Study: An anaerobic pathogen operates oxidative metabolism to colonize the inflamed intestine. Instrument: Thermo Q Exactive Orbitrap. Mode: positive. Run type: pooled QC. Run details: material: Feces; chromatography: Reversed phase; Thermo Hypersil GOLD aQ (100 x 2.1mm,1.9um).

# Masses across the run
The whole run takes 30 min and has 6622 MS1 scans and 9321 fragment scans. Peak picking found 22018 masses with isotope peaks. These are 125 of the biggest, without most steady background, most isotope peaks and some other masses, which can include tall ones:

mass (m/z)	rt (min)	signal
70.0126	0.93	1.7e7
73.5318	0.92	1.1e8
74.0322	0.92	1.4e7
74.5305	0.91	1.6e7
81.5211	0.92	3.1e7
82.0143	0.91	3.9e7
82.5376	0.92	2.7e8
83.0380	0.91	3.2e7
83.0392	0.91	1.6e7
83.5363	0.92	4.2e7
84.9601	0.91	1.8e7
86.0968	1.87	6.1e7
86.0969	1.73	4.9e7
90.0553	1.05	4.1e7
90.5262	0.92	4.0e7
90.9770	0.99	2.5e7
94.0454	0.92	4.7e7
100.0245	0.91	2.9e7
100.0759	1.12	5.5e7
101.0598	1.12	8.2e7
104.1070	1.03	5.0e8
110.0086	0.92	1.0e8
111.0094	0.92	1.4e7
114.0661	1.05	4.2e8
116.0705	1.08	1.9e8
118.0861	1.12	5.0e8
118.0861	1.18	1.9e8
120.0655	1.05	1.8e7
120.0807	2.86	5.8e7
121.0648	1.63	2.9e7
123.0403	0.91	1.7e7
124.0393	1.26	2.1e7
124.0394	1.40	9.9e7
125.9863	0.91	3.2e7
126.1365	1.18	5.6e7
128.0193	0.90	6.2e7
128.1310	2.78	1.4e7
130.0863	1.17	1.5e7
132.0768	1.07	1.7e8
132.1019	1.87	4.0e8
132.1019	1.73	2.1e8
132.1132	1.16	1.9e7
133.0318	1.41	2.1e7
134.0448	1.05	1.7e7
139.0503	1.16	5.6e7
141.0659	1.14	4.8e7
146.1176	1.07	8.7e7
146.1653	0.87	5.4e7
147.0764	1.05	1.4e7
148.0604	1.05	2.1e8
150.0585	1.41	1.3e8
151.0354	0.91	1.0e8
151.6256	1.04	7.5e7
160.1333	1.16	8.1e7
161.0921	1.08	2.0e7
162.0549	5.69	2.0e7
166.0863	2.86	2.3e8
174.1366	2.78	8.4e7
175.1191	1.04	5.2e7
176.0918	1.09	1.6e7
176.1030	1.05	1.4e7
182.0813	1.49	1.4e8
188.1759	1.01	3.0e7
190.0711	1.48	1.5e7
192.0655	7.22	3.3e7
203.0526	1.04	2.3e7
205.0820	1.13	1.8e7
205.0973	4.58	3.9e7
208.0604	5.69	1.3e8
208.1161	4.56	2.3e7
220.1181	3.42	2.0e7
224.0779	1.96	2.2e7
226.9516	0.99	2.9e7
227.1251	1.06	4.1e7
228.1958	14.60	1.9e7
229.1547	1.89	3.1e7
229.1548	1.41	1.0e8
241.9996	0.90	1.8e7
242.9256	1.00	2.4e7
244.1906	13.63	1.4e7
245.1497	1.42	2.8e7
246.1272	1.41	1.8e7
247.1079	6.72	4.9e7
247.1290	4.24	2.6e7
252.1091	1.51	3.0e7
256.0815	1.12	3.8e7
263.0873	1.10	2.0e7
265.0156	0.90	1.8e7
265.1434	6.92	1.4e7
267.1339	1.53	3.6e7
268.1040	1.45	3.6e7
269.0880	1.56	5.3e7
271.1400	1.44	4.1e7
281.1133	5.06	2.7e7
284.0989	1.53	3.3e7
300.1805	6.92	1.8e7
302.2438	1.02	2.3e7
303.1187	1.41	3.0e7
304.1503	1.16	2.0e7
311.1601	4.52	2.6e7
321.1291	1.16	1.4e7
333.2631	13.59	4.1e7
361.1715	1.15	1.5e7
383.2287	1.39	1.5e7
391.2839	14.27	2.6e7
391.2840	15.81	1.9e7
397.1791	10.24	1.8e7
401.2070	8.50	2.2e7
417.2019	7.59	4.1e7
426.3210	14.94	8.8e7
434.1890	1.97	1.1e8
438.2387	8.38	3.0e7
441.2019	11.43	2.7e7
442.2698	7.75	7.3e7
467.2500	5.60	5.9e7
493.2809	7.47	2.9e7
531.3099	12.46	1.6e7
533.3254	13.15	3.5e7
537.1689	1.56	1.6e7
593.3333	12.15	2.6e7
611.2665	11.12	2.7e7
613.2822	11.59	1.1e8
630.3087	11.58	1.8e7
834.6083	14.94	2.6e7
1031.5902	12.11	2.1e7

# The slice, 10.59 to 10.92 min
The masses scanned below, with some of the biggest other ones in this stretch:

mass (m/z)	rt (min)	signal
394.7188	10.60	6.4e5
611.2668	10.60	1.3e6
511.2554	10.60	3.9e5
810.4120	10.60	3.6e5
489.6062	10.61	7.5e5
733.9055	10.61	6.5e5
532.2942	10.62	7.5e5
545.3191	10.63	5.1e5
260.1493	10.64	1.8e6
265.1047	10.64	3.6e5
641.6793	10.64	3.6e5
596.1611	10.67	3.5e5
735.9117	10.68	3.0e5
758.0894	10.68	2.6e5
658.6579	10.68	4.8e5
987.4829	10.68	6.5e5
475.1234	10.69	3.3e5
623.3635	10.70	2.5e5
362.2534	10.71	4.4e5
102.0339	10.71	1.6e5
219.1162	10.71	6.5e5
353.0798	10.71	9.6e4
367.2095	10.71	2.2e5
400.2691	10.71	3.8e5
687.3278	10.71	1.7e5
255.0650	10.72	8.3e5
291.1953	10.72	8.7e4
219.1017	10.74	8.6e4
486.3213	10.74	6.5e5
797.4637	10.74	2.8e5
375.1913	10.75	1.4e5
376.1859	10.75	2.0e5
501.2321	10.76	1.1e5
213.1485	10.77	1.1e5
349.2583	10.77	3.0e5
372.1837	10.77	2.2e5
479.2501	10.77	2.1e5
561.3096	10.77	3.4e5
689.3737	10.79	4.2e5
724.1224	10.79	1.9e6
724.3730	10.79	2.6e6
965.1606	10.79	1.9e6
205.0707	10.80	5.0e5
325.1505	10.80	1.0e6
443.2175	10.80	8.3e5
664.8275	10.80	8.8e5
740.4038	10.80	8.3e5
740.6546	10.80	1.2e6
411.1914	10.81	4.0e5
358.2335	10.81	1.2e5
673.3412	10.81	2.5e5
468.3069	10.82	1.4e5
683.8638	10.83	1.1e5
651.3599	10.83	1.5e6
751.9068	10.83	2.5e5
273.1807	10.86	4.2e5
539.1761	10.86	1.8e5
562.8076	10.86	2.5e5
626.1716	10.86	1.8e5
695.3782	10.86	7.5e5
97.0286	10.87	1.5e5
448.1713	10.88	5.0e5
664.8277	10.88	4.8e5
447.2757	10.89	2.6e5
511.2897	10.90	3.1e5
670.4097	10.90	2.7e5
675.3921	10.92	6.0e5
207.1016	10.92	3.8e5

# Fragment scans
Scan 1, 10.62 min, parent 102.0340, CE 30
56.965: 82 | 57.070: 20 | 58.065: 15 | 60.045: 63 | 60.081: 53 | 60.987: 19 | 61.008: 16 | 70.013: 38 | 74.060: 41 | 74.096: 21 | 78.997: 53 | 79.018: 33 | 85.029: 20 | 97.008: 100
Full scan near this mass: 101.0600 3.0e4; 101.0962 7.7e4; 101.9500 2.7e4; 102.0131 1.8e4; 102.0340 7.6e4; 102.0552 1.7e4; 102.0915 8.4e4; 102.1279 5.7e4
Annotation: No confident match or formula. The spectrum may be mixed.

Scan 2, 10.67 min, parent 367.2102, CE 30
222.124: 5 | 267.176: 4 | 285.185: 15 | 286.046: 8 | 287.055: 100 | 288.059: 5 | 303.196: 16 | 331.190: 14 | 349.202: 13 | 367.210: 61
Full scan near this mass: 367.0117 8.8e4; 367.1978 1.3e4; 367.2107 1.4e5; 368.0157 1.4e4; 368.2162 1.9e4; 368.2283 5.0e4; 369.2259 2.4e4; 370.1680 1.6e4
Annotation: Ion formula probably C18H32NaO6+. Another ion of the same compound would help confirm this.

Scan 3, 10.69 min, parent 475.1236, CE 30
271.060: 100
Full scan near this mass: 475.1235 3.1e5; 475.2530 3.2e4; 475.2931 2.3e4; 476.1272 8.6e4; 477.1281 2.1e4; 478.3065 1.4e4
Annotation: Tentatively Apigenin 7-O-(6''-O-acetylglucoside), CC(=O)OCC1OC(Oc2cc(O)c3c(=O)cc(-c4ccc(O)cc4)oc3c2)C(O)C(O)C1O or a related isomer (C23H22O11, [M+H]+). Confidence 0.60.
Peaks: 271.060 C15H11O5+

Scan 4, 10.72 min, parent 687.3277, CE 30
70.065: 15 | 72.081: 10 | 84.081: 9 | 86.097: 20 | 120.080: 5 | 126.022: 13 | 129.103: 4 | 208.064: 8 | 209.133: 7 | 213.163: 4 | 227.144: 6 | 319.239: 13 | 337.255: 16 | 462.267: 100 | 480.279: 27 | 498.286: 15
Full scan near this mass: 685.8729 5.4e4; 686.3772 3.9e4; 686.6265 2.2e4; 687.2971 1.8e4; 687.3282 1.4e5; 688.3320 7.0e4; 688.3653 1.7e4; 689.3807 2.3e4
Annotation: By mass alone: 86.097 C5H12N+, 84.081 C5H10N+, 72.081 C4H10N+, 70.065 C4H8N+. Commonly read as 86.097 (leucine or isoleucine immonium), 70.065 (proline immonium), though other structures fit.

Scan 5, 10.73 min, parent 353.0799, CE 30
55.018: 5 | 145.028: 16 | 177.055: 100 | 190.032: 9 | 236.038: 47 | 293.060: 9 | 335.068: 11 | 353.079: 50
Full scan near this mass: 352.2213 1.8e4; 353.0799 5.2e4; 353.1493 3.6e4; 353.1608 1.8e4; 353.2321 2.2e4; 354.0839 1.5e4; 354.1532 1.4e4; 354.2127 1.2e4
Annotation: Tentative formulas, best first: C15H17N2O6S+ 0.57. If right, neutral C15H16N2O6S, [M+H]+. Assuming C15H17N2O6S+: fragment formulas: 293.060 C13H13N2O4S+, 236.038 C11H10NO3S+, 190.032 C10H8NOS+, 177.055 C10H9O3+, 145.028 C9H5O2+, 55.018 C3H3O+. The spectrum may be mixed.

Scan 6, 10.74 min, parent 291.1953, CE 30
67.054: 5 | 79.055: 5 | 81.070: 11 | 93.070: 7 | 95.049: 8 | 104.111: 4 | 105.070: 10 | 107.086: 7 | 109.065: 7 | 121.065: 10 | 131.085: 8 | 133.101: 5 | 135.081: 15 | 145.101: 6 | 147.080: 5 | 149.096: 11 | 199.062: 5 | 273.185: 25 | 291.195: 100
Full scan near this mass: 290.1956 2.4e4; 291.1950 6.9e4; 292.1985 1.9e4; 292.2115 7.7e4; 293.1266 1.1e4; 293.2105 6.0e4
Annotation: Composition C18H27O3+; not identified further. Confidence 1.00.
Peaks: 291.195 C18H27O3+ precursor | 273.185 C18H25O2+ loss of H2O | 149.096 C10H13O+ loss of C8H14O2 | 147.080 C10H11O+ loss of C8H16O2 | 145.101 C11H13+ loss of C7H14O3 | 135.081 C9H11O+ loss of C9H16O2 | 133.101 C10H13+ loss of C8H14O3 | 131.085 C10H11+ loss of C8H16O3 | 121.065 C8H9O+ loss of C10H18O2 | 109.065 C7H9O+ loss of C11H18O2 | 107.086 C8H11+ loss of C10H16O3 | 105.070 C8H9+ loss of C10H18O3 | 95.049 C6H7O+ loss of C12H20O2 | 93.070 C7H9+ loss of C11H18O3 | 81.070 C6H9+ | 79.055 C6H7+ | 67.054 C5H7+

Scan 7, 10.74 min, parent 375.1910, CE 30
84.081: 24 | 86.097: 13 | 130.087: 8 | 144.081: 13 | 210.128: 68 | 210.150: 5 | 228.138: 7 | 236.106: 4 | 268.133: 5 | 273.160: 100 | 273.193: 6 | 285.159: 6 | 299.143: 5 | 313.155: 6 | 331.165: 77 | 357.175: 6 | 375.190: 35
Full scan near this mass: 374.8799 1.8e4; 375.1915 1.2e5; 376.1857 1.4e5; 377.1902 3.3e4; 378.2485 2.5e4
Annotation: Ion formula probably C20H27N2O5+. Confidence 0.67.
Peaks: 375.190 C20H27N2O5+ precursor | 331.165 C18H23N2O4+ loss of C2H4O | 313.155 C18H21N2O3+ loss of C2H6O2 | 285.159 C17H21N2O2+ loss of C3H6O3 | 273.160 C16H21N2O2+ loss of C4H6O3 | 268.133 C17H18NO2+ loss of C3H9NO3 | 228.138 C15H18NO+ loss of C5H9NO4 | 210.128 C15H16N+ loss of C5H11NO5 | 144.081 C10H10N+ | 130.087 C6H12NO2+ | 86.097 C5H12N+ | 84.081 C5H10N+

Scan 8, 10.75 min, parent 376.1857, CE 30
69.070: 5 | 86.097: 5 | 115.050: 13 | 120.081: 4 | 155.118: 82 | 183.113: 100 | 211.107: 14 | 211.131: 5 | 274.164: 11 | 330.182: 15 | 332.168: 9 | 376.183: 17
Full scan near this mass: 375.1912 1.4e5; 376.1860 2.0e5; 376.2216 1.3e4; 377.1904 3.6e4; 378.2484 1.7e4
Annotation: Composition C19H26N3O5+; not identified further. A better scan would help confirm this. Confidence 0.94.
Peaks: 376.183 C19H26N3O5+ precursor | 330.182 C18H24N3O3+ loss of CH2O2 | 211.107 C10H15N2O3+ loss of C9H11NO2 | 183.113 C9H15N2O2+ loss of C10H11NO3 | 155.118 C8H15N2O+ | 120.081 C8H10N+ | 115.050 C4H7N2O2+ | 86.097 C5H12N+ | 69.070 C5H9+

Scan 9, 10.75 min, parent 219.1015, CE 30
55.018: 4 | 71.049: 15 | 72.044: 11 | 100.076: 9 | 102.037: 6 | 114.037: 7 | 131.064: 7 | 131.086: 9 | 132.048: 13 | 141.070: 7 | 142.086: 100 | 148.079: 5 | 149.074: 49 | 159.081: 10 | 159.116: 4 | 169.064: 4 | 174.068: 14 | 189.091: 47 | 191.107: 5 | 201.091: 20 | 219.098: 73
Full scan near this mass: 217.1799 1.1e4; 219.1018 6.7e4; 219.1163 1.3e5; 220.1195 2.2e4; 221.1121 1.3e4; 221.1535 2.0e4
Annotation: Precursor loses CH2O to 189.091. By mass alone: 142.086 C7H12NO2+, 141.070 C11H9+, 131.086 C10H11+, 100.076 C5H10NO+, 72.044 C3H6NO+, 71.049 C4H7O+. The spectrum may be mixed.

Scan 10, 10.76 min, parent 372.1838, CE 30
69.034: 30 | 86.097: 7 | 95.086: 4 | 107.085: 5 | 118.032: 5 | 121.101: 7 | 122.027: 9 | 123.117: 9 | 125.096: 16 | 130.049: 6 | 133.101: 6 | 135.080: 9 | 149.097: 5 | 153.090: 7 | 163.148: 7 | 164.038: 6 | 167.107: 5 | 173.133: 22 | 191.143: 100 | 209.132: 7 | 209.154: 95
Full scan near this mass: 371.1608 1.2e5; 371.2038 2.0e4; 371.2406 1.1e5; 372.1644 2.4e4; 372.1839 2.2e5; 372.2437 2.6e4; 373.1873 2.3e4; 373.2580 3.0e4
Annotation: Composition C18H30NO5S+; not identified further. Confidence 0.93.
Peaks: 209.154 C13H21O2+ loss of C5H9NO3S | 209.132 C16H17+ | 191.143 C13H19O+ loss of C5H11NO4S | 173.133 C13H17+ loss of C5H13NO5S | 167.107 C10H15O2+ | 164.038 C5H10NO3S+ | 163.148 C12H19+ | 149.097 C10H13O+ | 135.080 C9H11O+ | 133.101 C10H13+ | 130.049 C5H8NO3+ | 125.096 C8H13O+ | 123.117 C9H15+ | 122.027 C3H8NO2S+ | 121.101 C9H13+ | 118.032 C4H8NOS+ | 107.085 C8H11+ | 95.086 C7H11+ | 86.097 C5H12N+ | 69.034 C4H5O+

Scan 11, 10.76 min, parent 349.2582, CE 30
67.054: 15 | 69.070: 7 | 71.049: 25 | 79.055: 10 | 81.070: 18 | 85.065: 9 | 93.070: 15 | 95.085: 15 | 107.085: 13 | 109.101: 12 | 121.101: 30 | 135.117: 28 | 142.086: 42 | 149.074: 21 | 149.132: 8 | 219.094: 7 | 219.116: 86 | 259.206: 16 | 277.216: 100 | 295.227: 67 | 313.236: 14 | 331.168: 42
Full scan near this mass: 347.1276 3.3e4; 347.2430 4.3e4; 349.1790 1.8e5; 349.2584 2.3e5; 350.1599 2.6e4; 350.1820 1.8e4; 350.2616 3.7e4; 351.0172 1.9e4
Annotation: Likely formula C18H36O6 ([M+H]+, ion C18H37O6+). Confidence 0.91. Likely class: Fatty Acyls.
Structure candidates for C18H36O6 [M+H]+, most likely first: 0.09 9,10,12,13-Tetrahydroxyoctadecanoic acid, CCCCCC(O)C(O)CC(O)C(O)CCCCCCCC(=O)O | 0.05 O=C(O)CCCCCCCC(O)CCC(O)C(O)CCCCCO (in silico) | 0.86 not listed
Peaks: 295.227 C18H31O3+ loss of 3 H2O | 277.216 C18H29O2+ | 259.206 C18H27O+ | 149.132 C11H17+ | 135.117 C10H15+ | 121.101 C9H13+ | 109.101 C8H13+ | 107.085 C8H11+ | 95.085 C7H11+ | 93.070 C7H9+ | 85.065 C5H9O+ | 81.070 C6H9+ | 79.055 C6H7+ | 71.049 C4H7O+ | 69.070 C5H9+ | 67.054 C5H7+

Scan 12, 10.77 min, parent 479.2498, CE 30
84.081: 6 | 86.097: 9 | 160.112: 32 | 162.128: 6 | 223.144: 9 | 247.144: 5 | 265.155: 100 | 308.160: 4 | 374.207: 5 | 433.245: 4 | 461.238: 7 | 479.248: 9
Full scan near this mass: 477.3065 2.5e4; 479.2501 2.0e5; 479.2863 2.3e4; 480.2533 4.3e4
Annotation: Likely formula C23H34N4O7 ([M+H]+, ion C23H35N4O7+). Confidence 0.74.
Peaks: 479.248 C23H35N4O7+ precursor | 433.245 C22H33N4O5+ loss of CH2O2 | 374.207 C20H28N3O4+ loss of C3H7NO3 | 308.160 C15H22N3O4+ loss of C8H13NO3 | 265.155 C14H21N2O3+ | 247.144 C14H19N2O2+ | 223.144 C12H19N2O2+ | 162.128 C11H16N+ | 160.112 C11H14N+ | 86.097 C5H12N+ | 84.081 C5H10N+

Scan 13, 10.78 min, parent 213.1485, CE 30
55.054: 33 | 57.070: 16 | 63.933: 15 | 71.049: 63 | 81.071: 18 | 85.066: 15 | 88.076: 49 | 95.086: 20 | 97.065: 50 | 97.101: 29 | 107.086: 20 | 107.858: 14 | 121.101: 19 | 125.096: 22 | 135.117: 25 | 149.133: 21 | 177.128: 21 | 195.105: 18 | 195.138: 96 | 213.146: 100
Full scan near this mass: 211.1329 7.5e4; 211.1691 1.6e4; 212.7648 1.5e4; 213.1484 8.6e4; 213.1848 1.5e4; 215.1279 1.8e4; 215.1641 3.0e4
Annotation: Precursor loses H2O to 195.138, 2 H2O to 177.128, CH2O2 + H2O to 149.133. By mass alone: 149.133 C11H17+, 135.117 C10H15+, 125.096 C8H13O+, 121.101 C9H13+, 107.086 C8H11+, 97.101 C7H13+, 97.065 C6H9O+, 95.086 C7H11+, 71.049 C4H7O+, 57.070 C4H9+, 55.054 C4H7+.

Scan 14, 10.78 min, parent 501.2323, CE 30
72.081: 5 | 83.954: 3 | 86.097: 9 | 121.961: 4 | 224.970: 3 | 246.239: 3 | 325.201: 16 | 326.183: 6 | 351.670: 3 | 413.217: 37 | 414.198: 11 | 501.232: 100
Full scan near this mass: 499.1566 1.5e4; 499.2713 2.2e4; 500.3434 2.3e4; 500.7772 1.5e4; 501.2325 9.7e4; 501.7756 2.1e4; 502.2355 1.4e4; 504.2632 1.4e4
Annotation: Appears at about the same time as scan 12, and together they fit one molecule, C23H34N4O7, as [M+H]+ there and [M+Na]+ here. That would make the ion C23H34N4NaO7+.
Peaks: 501.232 C23H34N4NaO7+ precursor | 413.217 C20H30N4NaO4+ loss of C3H4O3 | 326.183 C16H26N2O5+• | 86.097 C5H12N+ | 72.081 C4H10N+

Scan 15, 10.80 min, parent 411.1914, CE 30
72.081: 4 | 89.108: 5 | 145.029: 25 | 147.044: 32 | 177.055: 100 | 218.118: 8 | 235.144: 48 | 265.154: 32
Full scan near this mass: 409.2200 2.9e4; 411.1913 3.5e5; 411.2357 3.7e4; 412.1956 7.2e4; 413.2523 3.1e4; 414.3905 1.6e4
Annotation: [M+H]+ of C23H26N2O5, probably COc1cc(C=CC(=O)NCCCCNC(=O)C=Cc2ccc(O)cc2)ccc1O. Confidence 0.73. Likely class: Cinnamic acids and derivatives.
Structure candidates for C23H26N2O5 [M+H]+, most likely first: 0.73 COc1cc(C=CC(=O)NCCCCNC(=O)C=Cc2ccc(O)cc2)ccc1O | 0.04 Coumaroyl feruloylputrescine, COc1cc(C=CC(=O)N(CCCCN)C(=O)C=Cc2ccc(O)cc2)ccc1O | 0.23 not listed
Peaks: 265.154 C14H21N2O3+ loss of C9H6O2 | 235.144 C13H19N2O2+ loss of C10H8O3 | 218.118 C13H16NO2+ loss of C10H11NO3 | 177.055 C10H9O3+ feruloyl acylium | 147.044 C9H7O2+ coumaroyl acylium | 145.029 C9H5O2+ | 89.108 C4H13N2+ | 72.081 C4H10N+

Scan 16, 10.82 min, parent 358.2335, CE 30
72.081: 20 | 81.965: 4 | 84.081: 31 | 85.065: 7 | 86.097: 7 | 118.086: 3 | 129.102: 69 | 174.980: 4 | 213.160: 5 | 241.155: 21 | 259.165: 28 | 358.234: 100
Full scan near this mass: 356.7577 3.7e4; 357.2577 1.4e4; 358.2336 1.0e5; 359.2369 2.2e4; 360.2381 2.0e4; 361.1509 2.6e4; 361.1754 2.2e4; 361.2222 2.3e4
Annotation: Likely formula C17H31N3O5 ([M+H]+, ion C17H32N3O5+). Confidence 0.90.
Structure candidates for C17H31N3O5 [M+H]+, most likely first: 0.10 CC(C)CC(=O)C(=O)NC(CCCCN)C(=O)NC(C(=O)O)C(C)C (in silico) | 0.06 CCC(C)C(=O)C(=O)NC(CCCCN)C(=O)NC(C(=O)O)C(C)C (in silico) | 0.84 not listed
Peaks: 358.234 C17H32N3O5+ precursor | 259.165 C12H23N2O4+ loss of C5H9NO | 241.155 C12H21N2O3+ loss of C5H11NO2 | 213.160 C11H21N2O2+ loss of C6H11NO3 | 129.102 C6H13N2O+ | 118.086 C5H12NO2+ | 86.097 C5H12N+ | 85.065 C5H9O+ | 84.081 C5H10N+ | 72.081 C4H10N+

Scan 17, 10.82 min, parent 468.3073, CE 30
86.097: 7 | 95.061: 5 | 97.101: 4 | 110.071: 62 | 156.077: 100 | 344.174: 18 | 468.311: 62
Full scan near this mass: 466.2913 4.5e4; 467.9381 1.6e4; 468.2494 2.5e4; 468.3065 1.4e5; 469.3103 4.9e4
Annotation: Tentative formulas, best first: C24H42N3O6+ 0.68. If right, neutral C24H41N3O6, [M+H]+. Assuming C24H42N3O6+: fragments: 156.077 C6H10N3O2+, 110.071 C5H8N3+, 97.101 C7H13+, 95.061 C5H7N2+, 86.097 C5H12N+.

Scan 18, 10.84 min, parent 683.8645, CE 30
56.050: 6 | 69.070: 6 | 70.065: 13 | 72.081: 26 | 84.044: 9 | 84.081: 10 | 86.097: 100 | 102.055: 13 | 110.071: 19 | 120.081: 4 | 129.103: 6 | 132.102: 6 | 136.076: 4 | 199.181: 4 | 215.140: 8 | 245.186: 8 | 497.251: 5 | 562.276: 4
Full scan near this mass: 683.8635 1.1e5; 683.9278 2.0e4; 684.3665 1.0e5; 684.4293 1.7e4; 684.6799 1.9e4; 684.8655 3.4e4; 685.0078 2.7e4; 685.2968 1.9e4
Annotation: By mass alone: 132.102 C6H14NO2+, 110.071 C5H8N3+, 102.055 C4H8NO2+, 86.097 C5H12N+, 84.081 C5H10N+, 84.044 C4H6NO+, 72.081 C4H10N+, 70.065 C4H8N+, 69.070 C5H9+, 56.050 C3H6N+. Commonly read as 110.071 (histidine immonium), 86.097 (leucine or isoleucine immonium), though other structures fit. The spectrum may be mixed.

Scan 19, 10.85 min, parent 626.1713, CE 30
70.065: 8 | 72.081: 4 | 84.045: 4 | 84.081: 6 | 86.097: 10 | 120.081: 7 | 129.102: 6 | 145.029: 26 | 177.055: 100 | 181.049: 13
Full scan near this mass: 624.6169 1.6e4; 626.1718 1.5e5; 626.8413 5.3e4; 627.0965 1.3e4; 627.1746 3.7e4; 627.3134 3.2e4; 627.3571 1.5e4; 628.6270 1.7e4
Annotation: Likely formula C27H28O16 ([M+NH4]+, ion C27H32NO16+). Confidence 0.75.
Peaks: 181.049 C9H9O4+ | 177.055 C10H9O3+ | 145.029 C9H5O2+

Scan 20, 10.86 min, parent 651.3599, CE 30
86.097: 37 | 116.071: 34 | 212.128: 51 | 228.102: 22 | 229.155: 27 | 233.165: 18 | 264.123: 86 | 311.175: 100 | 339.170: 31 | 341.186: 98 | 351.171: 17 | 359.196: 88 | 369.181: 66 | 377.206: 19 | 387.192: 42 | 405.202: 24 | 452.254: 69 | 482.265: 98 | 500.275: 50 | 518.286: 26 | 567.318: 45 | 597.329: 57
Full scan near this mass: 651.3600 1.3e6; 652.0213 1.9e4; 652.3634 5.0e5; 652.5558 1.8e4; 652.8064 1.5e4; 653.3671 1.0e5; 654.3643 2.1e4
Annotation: Ion formula probably C32H51N4O10+. Confidence 0.64.
Peaks: 597.329 C32H45N4O7+ loss of 3 H2O | 518.286 C27H40N3O7+ loss of C5H11NO3 | 500.275 C27H38N3O6+ loss of C5H13NO4 | 405.202 C21H29N2O6+ | 387.192 C21H27N2O5+ | 377.206 C20H29N2O5+ | 369.181 C21H25N2O4+ | 359.196 C20H27N2O4+ | 351.171 C21H23N2O3+ | 341.186 C20H25N2O3+ | 339.170 C20H23N2O3+ | 311.175 C19H23N2O2+ | 264.123 C14H18NO4+ | 233.165 C14H21N2O+ | 229.155 C11H21N2O3+ | 228.102 C14H14NO2+ | 212.128 C11H18NO3+ | 116.071 C5H10NO2+ | 86.097 C5H12N+

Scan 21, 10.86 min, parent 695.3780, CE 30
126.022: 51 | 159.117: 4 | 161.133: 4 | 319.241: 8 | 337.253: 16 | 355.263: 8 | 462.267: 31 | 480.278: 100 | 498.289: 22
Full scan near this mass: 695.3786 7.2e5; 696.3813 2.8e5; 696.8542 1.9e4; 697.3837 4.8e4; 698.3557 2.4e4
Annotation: Likely formula C32H55NO12S ([M+NH4]+, ion C32H59N2O12S+).

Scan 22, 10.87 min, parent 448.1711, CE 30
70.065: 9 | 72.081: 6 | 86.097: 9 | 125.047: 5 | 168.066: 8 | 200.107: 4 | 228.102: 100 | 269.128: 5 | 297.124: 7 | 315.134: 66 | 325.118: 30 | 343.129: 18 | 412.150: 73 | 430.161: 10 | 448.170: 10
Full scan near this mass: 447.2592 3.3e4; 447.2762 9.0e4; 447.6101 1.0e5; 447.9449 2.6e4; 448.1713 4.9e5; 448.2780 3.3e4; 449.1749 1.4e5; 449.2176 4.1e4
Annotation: Precursor loses 2 H2O to 412.150. Tentative formulas, best first: C21H26N3O8+ 0.90. If right, neutral C21H25N3O8, [M+H]+. Assuming C21H26N3O8+: fragment formulas: 430.161 C21H24N3O7+, 412.150 C21H22N3O6+, 343.129 C18H19N2O5+, 325.118 C18H17N2O4+, 315.134 C17H19N2O4+, 297.124 C17H17N2O3+, 269.128 C16H17N2O2+, 228.102 C14H14NO2+, 200.107 C13H14NO+, 168.066 C8H10NO3+, 86.097 C5H12N+, 72.081 C4H10N+, 70.065 C4H8N+.

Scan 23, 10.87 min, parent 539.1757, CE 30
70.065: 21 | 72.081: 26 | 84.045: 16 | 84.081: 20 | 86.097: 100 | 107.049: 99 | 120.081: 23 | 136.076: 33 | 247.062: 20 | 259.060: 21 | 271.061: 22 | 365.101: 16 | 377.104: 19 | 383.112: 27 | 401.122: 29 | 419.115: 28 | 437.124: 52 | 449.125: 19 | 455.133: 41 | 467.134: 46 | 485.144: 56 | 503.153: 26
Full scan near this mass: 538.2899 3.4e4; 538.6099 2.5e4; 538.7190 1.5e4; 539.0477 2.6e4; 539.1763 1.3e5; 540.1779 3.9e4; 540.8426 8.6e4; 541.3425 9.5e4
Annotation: Precursor loses 3 H2O to 485.144. By mass alone: 136.076 C8H10NO+, 120.081 C8H10N+, 107.049 C7H7O+, 86.097 C5H12N+, 72.081 C4H10N+, 70.065 C4H8N+. Commonly read as 136.076 (tyrosine immonium), 120.081 (phenylalanine immonium), 86.097 (leucine or isoleucine immonium), though other structures fit.

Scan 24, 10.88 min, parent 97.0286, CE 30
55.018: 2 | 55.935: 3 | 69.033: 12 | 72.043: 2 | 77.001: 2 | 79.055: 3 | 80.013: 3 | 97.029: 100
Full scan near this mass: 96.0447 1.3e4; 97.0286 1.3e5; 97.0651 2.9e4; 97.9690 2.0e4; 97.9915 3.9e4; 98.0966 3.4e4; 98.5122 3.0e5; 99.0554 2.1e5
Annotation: Likely formula C5H4O2 ([M+H]+, ion C5H5O2+). A better scan would help confirm this. Confidence 0.87.
Structure candidates for C5H4O2 [M+H]+, most likely first: 0.28 Furfural, O=Cc1ccco1 | 0.11 3-Furaldehyde, O=Cc1ccoc1 | 0.10 4-Pyrone, O=c1ccocc1 | 0.08 2-Pyrone, O=c1cccco1 | 0.43 not listed
Peaks: 97.029 C5H5O2+ precursor | 69.033 C4H5O+ loss of CO | 55.018 C3H3O+ loss of C2H2O

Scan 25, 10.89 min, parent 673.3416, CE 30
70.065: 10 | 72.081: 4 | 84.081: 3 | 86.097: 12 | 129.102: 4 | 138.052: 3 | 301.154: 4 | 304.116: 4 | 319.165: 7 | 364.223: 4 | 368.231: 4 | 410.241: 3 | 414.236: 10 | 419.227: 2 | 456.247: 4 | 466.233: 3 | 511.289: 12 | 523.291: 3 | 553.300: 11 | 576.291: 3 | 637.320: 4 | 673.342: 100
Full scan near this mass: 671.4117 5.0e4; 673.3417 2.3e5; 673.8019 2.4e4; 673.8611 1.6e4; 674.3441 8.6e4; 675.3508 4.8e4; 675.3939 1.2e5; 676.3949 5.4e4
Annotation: Ion formula probably C32H50N4NaO10+. Confidence 0.71.
Peaks: 673.342 C32H50N4NaO10+ precursor | 511.289 C26H40N4NaO5+ loss of C6H10O5 | 466.233 C26H35NaO6+• | 456.247 C23H35N3NaO5+ | 414.236 C21H33N3NaO4+ | 410.241 C22H33N3NaO3+ | 368.231 C20H31N3NaO2+ | 364.223 C19H30N3O4+ | 319.165 C17H23N2O4+ | 304.116 C14H19NNaO5+ | 301.154 C17H21N2O3+ | 138.052 C5H9NNaO2+ | 129.102 C6H13N2O+ | 86.097 C5H12N+ | 84.081 C5H10N+ | 72.081 C4H10N+ | 70.065 C4H8N+

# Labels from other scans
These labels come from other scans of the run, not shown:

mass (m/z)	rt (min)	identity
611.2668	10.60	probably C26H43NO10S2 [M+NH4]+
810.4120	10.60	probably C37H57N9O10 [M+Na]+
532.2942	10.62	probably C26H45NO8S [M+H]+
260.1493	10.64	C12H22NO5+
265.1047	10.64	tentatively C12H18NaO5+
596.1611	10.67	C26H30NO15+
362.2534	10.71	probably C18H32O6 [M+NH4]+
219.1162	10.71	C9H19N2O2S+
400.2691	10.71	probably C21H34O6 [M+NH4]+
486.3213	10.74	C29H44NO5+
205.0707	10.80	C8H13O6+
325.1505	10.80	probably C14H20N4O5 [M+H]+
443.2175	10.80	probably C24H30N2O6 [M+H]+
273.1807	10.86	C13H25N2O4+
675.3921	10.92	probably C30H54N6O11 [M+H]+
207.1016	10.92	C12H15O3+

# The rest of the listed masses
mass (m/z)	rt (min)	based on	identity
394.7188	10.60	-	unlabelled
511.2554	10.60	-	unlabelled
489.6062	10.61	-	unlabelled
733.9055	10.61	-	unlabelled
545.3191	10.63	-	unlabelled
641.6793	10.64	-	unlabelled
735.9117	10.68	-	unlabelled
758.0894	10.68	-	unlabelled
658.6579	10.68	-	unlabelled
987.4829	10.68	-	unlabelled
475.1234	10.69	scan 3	tentatively Apigenin 7-O-(6''-O-acetylglucoside) or an isomer, C23H22O11 [M+H]+
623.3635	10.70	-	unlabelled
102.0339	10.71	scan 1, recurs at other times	unlabelled (perhaps background, or a peak's tail)
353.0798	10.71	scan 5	unlabelled
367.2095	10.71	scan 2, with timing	probably [M+Na]+ of the molecule that gives 362.2534 (C18H32O6)
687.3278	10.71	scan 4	unlabelled
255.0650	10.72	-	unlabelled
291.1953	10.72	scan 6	C18H27O3+
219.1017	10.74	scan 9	unlabelled
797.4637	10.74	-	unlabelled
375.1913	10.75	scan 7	tentatively C20H27N2O5+
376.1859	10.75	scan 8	probably C19H26N3O5+
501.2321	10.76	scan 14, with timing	probably [M+Na]+ of the molecule that gives 479.2501 (C23H34N4O7)
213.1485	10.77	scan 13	unlabelled
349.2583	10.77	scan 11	probably C18H36O6 [M+H]+
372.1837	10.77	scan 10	C18H30NO5S+
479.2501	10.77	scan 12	probably C23H34N4O7 [M+H]+
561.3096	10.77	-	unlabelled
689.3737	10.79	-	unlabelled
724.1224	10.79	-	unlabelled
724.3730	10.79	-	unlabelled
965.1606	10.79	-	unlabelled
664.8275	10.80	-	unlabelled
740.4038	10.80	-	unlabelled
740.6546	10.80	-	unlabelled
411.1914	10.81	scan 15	likely COc1cc(C=CC(=O)NCCCCNC(=O)C=Cc2ccc(O)cc2)ccc1O, C23H26N2O5 [M+H]+
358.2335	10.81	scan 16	probably C17H31N3O5 [M+H]+
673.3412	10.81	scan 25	tentatively C32H50N4NaO10+
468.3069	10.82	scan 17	unlabelled
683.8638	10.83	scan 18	unlabelled
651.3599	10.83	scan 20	tentatively C32H51N4O10+
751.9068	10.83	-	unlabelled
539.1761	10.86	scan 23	unlabelled
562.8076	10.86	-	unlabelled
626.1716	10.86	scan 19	probably C27H28O16 [M+NH4]+
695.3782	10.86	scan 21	probably C32H55NO12S [M+NH4]+
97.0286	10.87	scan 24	probably C5H4O2 [M+H]+
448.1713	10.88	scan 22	unlabelled
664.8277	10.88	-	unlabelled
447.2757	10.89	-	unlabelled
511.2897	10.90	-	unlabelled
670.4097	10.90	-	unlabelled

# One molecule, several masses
- At 10.71 min, 2 masses probably come from one molecule, C18H32O6: 362.2534 [M+NH4]+ and 367.2095 [M+Na]+.
- At 10.77 min, 2 masses probably come from one molecule, C23H34N4O7: 479.2501 [M+H]+ and 501.2321 [M+Na]+.